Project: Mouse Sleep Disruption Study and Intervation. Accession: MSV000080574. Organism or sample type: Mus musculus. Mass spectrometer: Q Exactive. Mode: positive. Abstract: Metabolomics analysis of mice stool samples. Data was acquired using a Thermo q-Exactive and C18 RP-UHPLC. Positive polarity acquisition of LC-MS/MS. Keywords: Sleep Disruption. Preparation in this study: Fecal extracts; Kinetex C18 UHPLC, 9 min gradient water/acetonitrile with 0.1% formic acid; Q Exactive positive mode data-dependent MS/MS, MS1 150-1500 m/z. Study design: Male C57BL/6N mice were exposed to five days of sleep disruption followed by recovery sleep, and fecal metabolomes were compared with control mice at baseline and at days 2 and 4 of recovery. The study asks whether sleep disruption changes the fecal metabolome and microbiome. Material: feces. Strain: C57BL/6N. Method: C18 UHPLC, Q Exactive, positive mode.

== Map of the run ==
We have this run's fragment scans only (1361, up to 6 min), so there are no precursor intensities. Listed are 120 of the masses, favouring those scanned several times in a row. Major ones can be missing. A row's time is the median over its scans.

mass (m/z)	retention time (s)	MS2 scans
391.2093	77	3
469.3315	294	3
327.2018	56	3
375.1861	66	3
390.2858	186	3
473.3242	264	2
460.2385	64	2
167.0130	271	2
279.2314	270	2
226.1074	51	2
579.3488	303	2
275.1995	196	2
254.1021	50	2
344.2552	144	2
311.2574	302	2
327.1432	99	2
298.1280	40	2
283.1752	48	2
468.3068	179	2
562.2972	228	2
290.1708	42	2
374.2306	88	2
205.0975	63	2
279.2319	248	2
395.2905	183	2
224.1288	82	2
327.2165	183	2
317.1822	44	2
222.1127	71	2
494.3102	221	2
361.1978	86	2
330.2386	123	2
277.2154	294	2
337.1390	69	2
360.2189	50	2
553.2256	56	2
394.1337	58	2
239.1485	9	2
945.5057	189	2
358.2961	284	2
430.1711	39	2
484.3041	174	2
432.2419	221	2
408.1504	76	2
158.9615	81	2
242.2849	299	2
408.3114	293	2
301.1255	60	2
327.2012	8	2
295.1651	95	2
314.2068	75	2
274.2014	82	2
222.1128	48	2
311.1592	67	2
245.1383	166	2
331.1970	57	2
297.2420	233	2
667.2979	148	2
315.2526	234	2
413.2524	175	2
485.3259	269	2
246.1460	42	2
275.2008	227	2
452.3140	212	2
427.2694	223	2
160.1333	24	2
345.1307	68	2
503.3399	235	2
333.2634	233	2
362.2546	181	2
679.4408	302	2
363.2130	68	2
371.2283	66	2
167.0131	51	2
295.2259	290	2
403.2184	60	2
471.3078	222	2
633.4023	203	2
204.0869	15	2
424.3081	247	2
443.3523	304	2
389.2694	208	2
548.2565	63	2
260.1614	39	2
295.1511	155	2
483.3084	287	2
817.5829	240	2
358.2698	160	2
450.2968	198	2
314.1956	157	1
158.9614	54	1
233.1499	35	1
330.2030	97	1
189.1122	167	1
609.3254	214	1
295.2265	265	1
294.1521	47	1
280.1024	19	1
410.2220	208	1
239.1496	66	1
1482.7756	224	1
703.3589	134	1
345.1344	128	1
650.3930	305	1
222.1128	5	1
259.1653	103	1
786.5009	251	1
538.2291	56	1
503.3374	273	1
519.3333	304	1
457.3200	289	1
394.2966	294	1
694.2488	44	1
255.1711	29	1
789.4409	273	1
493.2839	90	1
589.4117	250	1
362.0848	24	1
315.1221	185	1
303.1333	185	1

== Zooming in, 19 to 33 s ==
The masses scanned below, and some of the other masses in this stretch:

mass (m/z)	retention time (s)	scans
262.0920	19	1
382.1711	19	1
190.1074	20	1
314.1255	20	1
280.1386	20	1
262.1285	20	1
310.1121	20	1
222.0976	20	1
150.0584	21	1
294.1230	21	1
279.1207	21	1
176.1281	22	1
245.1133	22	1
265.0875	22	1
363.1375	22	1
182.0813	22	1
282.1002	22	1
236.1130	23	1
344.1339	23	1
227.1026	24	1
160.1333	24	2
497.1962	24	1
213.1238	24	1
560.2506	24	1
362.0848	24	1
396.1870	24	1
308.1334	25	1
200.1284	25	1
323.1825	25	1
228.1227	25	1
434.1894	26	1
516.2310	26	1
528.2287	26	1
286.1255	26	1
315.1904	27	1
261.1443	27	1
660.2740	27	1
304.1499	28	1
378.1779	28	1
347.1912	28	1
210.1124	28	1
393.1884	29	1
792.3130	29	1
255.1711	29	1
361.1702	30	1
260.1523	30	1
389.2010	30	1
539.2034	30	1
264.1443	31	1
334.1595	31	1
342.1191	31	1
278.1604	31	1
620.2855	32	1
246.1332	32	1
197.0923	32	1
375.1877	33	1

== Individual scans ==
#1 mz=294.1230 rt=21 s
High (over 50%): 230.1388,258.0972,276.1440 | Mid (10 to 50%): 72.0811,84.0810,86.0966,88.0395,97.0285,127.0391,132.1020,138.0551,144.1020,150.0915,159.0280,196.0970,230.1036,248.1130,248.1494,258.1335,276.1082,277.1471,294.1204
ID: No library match. No confident formula. Fragments with one fitting formula: 88.0395 C3H6NO2+, 86.0966 C5H12N+, 84.0810 C5H10N+, 72.0811 C4H10N+.

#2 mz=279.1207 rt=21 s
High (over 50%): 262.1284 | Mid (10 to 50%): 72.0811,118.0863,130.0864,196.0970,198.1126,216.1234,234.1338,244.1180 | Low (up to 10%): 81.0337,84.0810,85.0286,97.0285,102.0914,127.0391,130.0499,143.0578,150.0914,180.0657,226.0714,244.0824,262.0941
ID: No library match. No confident formula. Fragments with one fitting formula: 118.0863 C5H12NO2+, 84.0810 C5H10N+, 72.0811 C4H10N+.

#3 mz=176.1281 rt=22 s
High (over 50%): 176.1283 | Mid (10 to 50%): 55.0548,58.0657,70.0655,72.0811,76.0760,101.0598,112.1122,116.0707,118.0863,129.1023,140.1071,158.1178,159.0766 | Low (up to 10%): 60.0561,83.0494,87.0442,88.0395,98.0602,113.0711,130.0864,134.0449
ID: Likely formula C8H17NO3 ([M+H]+, ion C8H18NO3+). (p = 0.99).
Ranked candidates for C8H17NO3 [M+H]+:
  5-(2-hydroxypropylamino)pentanoic acid, CC(O)CNCCCCC(=O)O: 33%
  5-(1-hydroxypropan-2-ylamino)pentanoic acid, CC(CO)NCCCCC(=O)O: 6%
  something else: 61%

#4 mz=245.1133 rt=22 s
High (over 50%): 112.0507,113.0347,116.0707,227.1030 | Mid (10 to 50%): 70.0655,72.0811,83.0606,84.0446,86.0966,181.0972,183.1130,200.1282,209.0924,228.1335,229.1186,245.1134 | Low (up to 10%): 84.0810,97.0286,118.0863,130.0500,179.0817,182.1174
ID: Assigned product ions: 227.1030 C10H15N2O4+, 116.0707 C5H10NO2+, 113.0347 C4H5N2O2+, 86.0966 C5H12N+, 84.0446 C4H6NO+, 70.0655 C4H8N+. Ion formula C10H17N2O5+; adduct and structure open. (p = 1.00) Class: Carboxylic acids and derivatives.

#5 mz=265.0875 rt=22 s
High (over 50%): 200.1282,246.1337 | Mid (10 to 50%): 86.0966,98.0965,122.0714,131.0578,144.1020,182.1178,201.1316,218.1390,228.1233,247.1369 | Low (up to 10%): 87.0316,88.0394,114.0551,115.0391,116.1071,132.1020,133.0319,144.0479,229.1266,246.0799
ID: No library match. No confident formula.

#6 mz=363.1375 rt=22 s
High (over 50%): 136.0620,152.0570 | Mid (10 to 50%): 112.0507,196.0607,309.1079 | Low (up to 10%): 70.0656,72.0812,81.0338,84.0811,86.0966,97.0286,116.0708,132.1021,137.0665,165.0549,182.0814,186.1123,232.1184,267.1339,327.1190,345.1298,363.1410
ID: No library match. No confident formula. Fragments with one fitting formula: 86.0966 C5H12N+, 81.0338 C5H5O+, 72.0812 C4H10N+.

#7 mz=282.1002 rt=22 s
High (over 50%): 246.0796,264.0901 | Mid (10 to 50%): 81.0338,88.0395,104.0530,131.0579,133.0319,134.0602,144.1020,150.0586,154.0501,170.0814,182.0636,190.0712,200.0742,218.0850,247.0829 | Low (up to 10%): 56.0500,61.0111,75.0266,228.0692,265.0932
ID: Likely formula C10H19NO6S ([M+H]+, ion C10H20NO6S+). (p = 0.86).
Ranked candidates for C10H19NO6S [M+H]+:
  CSCCC(NCC(=O)C(O)C(O)CO)C(=O)O: 12%
  something else: 88%

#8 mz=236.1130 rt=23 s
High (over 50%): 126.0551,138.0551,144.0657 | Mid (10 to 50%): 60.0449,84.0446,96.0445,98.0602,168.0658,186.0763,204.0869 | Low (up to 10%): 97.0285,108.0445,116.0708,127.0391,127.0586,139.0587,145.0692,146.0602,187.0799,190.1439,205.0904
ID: Assigned ions: 144.0657 C6H10NO3+, 138.0551 C7H8NO2+, 126.0551 C6H8NO2+. [M+H]+ of C9H17NO6; probably Methyl 2-acetamido-2-deoxy-glucopyranoside, COC1OC(CO)C(O)C(O)C1NC(C)=O or a near isomer. (p = 0.84). Class: Organooxygen compounds.
Ranked candidates for C9H17NO6 [M+H]+:
  Methyl 2-acetamido-2-deoxy-glucopyranoside, COC1OC(CO)C(O)C(O)C1NC(C)=O: 30%
  COC1OC(CO)C(O)C(NC(C)=O)C1O: 4%
  COC1OC(C(O)CO)C(O)C1NC(C)=O: 3%
  something else: 63%

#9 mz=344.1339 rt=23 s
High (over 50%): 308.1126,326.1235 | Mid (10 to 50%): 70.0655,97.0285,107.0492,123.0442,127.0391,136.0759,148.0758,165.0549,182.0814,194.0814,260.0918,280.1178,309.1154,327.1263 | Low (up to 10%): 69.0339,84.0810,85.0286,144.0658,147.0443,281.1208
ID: [M+H]+ of C15H21NO8; probably N-Fructosyl tyrosine, O=C(O)C(Cc1ccc(O)cc1)NCC1(O)OC(CO)C(O)C1O or a near isomer. (p = 0.88). Class: Carboxylic acids and derivatives.
Ranked candidates for C15H21NO8 [M+H]+:
  N-Fructosyl tyrosine, O=C(O)C(Cc1ccc(O)cc1)NCC1(O)OC(CO)C(O)C1O: 27%
  N-(1-deoxy-fructopyranos-1-yl)-tyrosine betaine, O=C(O)C(Cc1ccc(O)cc1)NCC1(O)OCC(O)C(O)C1O: 15%
  O=C(O)C(Cc1ccc(O)cc1)NCC(=O)C(O)C(O)C(O)CO: 3%
  something else: 55%

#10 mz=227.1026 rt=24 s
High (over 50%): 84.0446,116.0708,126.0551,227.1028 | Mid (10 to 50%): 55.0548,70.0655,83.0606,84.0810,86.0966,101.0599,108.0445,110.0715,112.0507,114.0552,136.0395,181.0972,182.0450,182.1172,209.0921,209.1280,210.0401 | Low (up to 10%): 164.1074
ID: Ion formula C10H15N2O4+; adduct and structure open. (p = 1.00) Class: Carboxylic acids and derivatives.

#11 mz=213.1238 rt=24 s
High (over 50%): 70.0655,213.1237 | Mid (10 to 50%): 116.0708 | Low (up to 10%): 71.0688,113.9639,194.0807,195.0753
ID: Fragments: 116.0708 C5H10NO2+, 70.0655 C4H8N+. [M+H]+ of C10H16N2O3; probably Pro-Pro, O=C(O)C1CCCN1C(=O)C1CCCN1 or a near isomer. (p = 0.73) Class: Carboxylic acids and derivatives.

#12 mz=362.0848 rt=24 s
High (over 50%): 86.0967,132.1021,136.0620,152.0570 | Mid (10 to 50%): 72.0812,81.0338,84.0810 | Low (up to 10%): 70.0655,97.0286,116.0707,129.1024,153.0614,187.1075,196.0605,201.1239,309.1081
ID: Ion formula probably C11H17N5O7P+. (p = 0.57)

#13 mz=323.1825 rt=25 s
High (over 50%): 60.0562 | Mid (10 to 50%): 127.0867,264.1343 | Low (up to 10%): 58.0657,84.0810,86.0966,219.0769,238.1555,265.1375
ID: Fragment formulas: 264.1343 C13H18N3O3+, 238.1555 C12H20N3O2+, 127.0867 C6H11N2O+, 58.0657 C3H8N+. Ion formula probably C14H23N6O3+. (p = 0.58)

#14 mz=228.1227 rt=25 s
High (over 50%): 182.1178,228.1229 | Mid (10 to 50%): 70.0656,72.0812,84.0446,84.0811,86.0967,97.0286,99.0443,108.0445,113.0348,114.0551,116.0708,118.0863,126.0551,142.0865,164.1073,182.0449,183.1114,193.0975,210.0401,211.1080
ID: Assigned ions: 182.1178 C10H16NO2+, 114.0551 C5H8NO2+, 86.0967 C5H12N+, 84.0446 C4H6NO+, 72.0812 C4H10N+, 70.0656 C4H8N+. Likely formula C11H17NO4 ([M+H]+, ion C11H18NO4+). (p = 0.83) Class: Carboxylic acids and derivatives.

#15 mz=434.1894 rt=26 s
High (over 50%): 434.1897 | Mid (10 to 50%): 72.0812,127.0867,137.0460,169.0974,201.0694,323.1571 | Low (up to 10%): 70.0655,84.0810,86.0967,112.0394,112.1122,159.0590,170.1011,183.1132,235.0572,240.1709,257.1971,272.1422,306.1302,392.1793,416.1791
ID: Likely formula C17H31N5O4S2 ([M+H]+, ion C17H32N5O4S2+). (p = 0.86) Class: Carboxylic acids and derivatives.

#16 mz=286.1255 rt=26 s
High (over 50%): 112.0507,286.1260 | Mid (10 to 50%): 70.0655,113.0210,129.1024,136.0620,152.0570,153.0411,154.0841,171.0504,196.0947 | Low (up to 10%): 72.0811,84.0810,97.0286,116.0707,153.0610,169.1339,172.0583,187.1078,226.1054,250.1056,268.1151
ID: Ion formula probably C11H21NNaO6+. This ion alone may not settle the call.

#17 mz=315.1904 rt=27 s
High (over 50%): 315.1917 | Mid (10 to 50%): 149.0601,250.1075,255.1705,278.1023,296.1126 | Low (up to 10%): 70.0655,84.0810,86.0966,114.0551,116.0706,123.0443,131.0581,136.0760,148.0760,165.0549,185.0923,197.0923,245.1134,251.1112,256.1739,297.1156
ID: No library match. No confident formula. Precursor loses C2H4O2 to 255.1705. Fragments with one fitting formula: 116.0706 C5H10NO2+, 114.0551 C5H8NO2+, 86.0966 C5H12N+, 84.0810 C5H10N+, 70.0655 C4H8N+.

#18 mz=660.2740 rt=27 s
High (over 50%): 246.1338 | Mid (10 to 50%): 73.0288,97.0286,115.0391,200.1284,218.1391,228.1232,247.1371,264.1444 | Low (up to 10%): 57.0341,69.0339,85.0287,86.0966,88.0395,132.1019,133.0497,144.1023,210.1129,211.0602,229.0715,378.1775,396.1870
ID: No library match. Tentative formulas, best first: C26H46NO18+, score 0.30. Fragments with one fitting formula: 115.0391 C5H7O3+, 86.0966 C5H12N+, 85.0287 C4H5O2+, 73.0288 C3H5O2+, 69.0339 C4H5O+.

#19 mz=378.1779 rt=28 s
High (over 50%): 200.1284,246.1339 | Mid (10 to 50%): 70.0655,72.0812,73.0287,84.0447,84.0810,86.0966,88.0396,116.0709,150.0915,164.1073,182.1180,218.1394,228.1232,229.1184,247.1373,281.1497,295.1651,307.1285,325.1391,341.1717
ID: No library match. No confident formula. Fragments with one fitting formula: 86.0966 C5H12N+, 84.0810 C5H10N+, 73.0287 C3H5O2+, 72.0812 C4H10N+, 70.0655 C4H8N+.

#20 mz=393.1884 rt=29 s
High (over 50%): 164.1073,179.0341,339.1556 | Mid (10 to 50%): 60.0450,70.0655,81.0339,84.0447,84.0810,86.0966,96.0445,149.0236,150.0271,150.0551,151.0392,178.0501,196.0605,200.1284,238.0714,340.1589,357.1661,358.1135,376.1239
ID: Ion formula probably C16H29N2O9+. (p = 0.59).
Ranked candidates for C16H28N2O9 [M+H]+:
  CCCCC(=O)NCC(O)C(O)C1OC(O)(C(=O)O)CC(O)C1NC(C)=O: 19%
  CCC(C)C(=O)NCC(O)C(O)C1OC(O)(C(=O)O)CC(O)C1NC(C)=O: 5%
  something else: 76%

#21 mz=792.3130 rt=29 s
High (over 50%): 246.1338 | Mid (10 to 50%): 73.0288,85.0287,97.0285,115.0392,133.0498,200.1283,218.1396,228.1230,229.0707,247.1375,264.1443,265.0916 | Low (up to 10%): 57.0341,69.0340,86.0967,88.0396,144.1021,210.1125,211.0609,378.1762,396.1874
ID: Fragments: 264.1443 C11H22NO6+, 246.1338 C11H20NO5+, 228.1230 C11H18NO4+, 200.1283 C10H18NO3+, 115.0392 C5H7O3+, 97.0285 C5H5O2+. Ion formula probably C31H54NO22+. (p = 0.54)

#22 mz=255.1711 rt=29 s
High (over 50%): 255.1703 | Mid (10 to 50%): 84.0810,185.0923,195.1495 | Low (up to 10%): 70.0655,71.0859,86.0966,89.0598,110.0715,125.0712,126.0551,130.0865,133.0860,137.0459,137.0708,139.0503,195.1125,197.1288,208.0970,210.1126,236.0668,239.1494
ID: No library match. Tentative formulas, best first: C13H23N2O3+, score 0.20. Precursor loses C2H7N to 210.1126, C2H4O2 to 195.1495. Fragments with one fitting formula: 139.0503 C6H7N2O2+, 89.0598 C4H9O2+, 86.0966 C5H12N+, 84.0810 C5H10N+, 70.0655 C4H8N+.

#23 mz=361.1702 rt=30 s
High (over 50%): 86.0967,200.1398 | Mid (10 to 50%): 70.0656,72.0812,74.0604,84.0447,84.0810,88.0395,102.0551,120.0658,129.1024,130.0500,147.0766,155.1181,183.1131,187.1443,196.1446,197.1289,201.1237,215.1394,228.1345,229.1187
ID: Likely formula C14H24N4O7 ([M+H]+, ion C14H25N4O7+). A better scan would help confirm this. (p = 0.86)

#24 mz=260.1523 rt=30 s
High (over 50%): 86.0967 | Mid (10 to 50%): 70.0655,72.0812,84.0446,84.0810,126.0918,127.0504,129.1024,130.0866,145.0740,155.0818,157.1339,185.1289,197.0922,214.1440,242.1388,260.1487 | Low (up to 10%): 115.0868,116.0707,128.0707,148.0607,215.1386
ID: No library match. No confident formula. Fragments with one fitting formula: 86.0967 C5H12N+, 84.0810 C5H10N+, 84.0446 C4H6NO+, 72.0812 C4H10N+, 70.0655 C4H8N+.

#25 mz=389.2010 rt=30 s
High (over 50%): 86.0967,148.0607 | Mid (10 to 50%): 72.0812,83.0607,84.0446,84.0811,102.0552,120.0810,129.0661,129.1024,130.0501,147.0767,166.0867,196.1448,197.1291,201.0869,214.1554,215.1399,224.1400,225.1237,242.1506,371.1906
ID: Tentatively Gln-Leu-Glu, CC(C)CC(NC(=O)C(N)CCC(N)=O)C(=O)NC(CCC(=O)O)C(=O)O or a related isomer (C16H28N4O7, [M+H]+). A better scan would help confirm this. (p = 0.51).
Ranked candidates for C16H28N4O7 [M+H]+:
  Gln-Leu-Glu, CC(C)CC(NC(=O)C(N)CCC(N)=O)C(=O)NC(CCC(=O)O)C(=O)O: 33%
  Gln-Ile-Glu, CCC(C)C(NC(=O)C(N)CCC(N)=O)C(=O)NC(CCC(=O)O)C(=O)O: 3%
  something else: 64%

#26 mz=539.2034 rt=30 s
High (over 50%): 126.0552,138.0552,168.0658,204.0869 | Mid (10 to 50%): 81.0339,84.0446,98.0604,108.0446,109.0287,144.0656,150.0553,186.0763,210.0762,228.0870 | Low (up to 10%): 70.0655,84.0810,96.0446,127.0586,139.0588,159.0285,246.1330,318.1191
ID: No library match. No confident formula. Fragments with one fitting formula: 144.0656 C6H10NO3+, 98.0604 C5H8NO+, 84.0446 C4H6NO+, 81.0339 C5H5O+, 70.0655 C4H8N+.

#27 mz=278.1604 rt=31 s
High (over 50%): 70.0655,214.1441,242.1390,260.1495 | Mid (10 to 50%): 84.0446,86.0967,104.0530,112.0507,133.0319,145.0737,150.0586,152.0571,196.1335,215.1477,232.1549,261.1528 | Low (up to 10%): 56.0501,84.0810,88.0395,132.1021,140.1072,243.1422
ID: Peaks explained: 260.1495 C12H22NO5+, 242.1390 C12H20NO4+, 214.1441 C11H20NO3+. Ion formula probably C12H24NO6+. (p = 0.54)

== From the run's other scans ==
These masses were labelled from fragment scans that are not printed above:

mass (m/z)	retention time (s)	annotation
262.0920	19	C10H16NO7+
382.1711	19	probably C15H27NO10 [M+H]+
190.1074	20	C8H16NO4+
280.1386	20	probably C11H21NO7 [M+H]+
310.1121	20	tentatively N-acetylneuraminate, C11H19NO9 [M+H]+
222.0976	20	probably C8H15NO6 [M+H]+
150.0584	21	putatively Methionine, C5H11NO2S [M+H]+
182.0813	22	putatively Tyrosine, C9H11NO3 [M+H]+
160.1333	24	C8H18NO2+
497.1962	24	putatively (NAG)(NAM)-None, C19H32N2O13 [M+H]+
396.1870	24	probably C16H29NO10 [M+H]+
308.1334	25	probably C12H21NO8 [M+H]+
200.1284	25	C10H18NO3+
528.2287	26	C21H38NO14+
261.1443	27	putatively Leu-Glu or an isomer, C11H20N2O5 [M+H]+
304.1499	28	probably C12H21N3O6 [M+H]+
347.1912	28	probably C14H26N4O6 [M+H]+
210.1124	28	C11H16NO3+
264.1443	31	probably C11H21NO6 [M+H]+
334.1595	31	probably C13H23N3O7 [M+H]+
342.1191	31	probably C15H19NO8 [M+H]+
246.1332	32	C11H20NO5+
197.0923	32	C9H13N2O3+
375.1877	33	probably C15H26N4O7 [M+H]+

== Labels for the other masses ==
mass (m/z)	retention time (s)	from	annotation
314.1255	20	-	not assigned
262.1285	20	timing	probably [M+H-H2O]+ of the molecule that gives 280.1386 (C11H21NO7)
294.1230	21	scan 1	not assigned
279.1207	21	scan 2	not assigned
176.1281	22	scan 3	probably C8H17NO3 [M+H]+
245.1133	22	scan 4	C10H17N2O5+
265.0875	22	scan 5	not assigned
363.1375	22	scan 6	not assigned
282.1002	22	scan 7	probably C10H19NO6S [M+H]+
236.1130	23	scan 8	likely Methyl 2-acetamido-2-deoxy-glucopyranoside or an isomer, C9H17NO6 [M+H]+
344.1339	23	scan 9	likely N-Fructosyl tyrosine or an isomer, C15H21NO8 [M+H]+
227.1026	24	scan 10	C10H15N2O4+
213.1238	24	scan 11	likely Pro-Pro or an isomer, C10H16N2O3 [M+H]+
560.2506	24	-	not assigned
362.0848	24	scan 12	tentatively C11H17N5O7P+
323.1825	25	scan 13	tentatively C14H23N6O3+
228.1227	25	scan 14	probably C11H17NO4 [M+H]+
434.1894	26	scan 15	probably C17H31N5O4S2 [M+H]+
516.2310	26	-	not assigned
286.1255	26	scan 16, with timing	probably [M+Na]+ of the molecule that gives 264.1443 (C11H21NO6)
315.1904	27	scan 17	not assigned
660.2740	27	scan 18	not assigned
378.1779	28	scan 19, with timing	probably [M+H-H2O]+ of the molecule that gives 396.1870 (C16H29NO10)
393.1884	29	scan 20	tentatively C16H29N2O9+
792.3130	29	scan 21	tentatively C31H54NO22+
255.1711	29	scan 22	not assigned
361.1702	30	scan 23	probably C14H24N4O7 [M+H]+
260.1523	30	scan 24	not assigned
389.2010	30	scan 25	tentatively Gln-Leu-Glu or an isomer, C16H28N4O7 [M+H]+
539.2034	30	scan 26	not assigned
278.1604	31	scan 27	tentatively C12H24NO6+
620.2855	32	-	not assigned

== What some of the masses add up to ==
- At 20 s, 2 masses probably come from one molecule, C11H21NO7: 280.1386 [M+H]+ and 262.1285 [M+H-H2O]+.
- At 24 s, 2 masses probably come from one molecule, C16H29NO10: 396.1870 [M+H]+ and 378.1779 [M+H-H2O]+.
- At 31 s, 2 masses probably come from one molecule, C11H21NO6: 264.1443 [M+H]+ and 286.1255 [M+Na]+.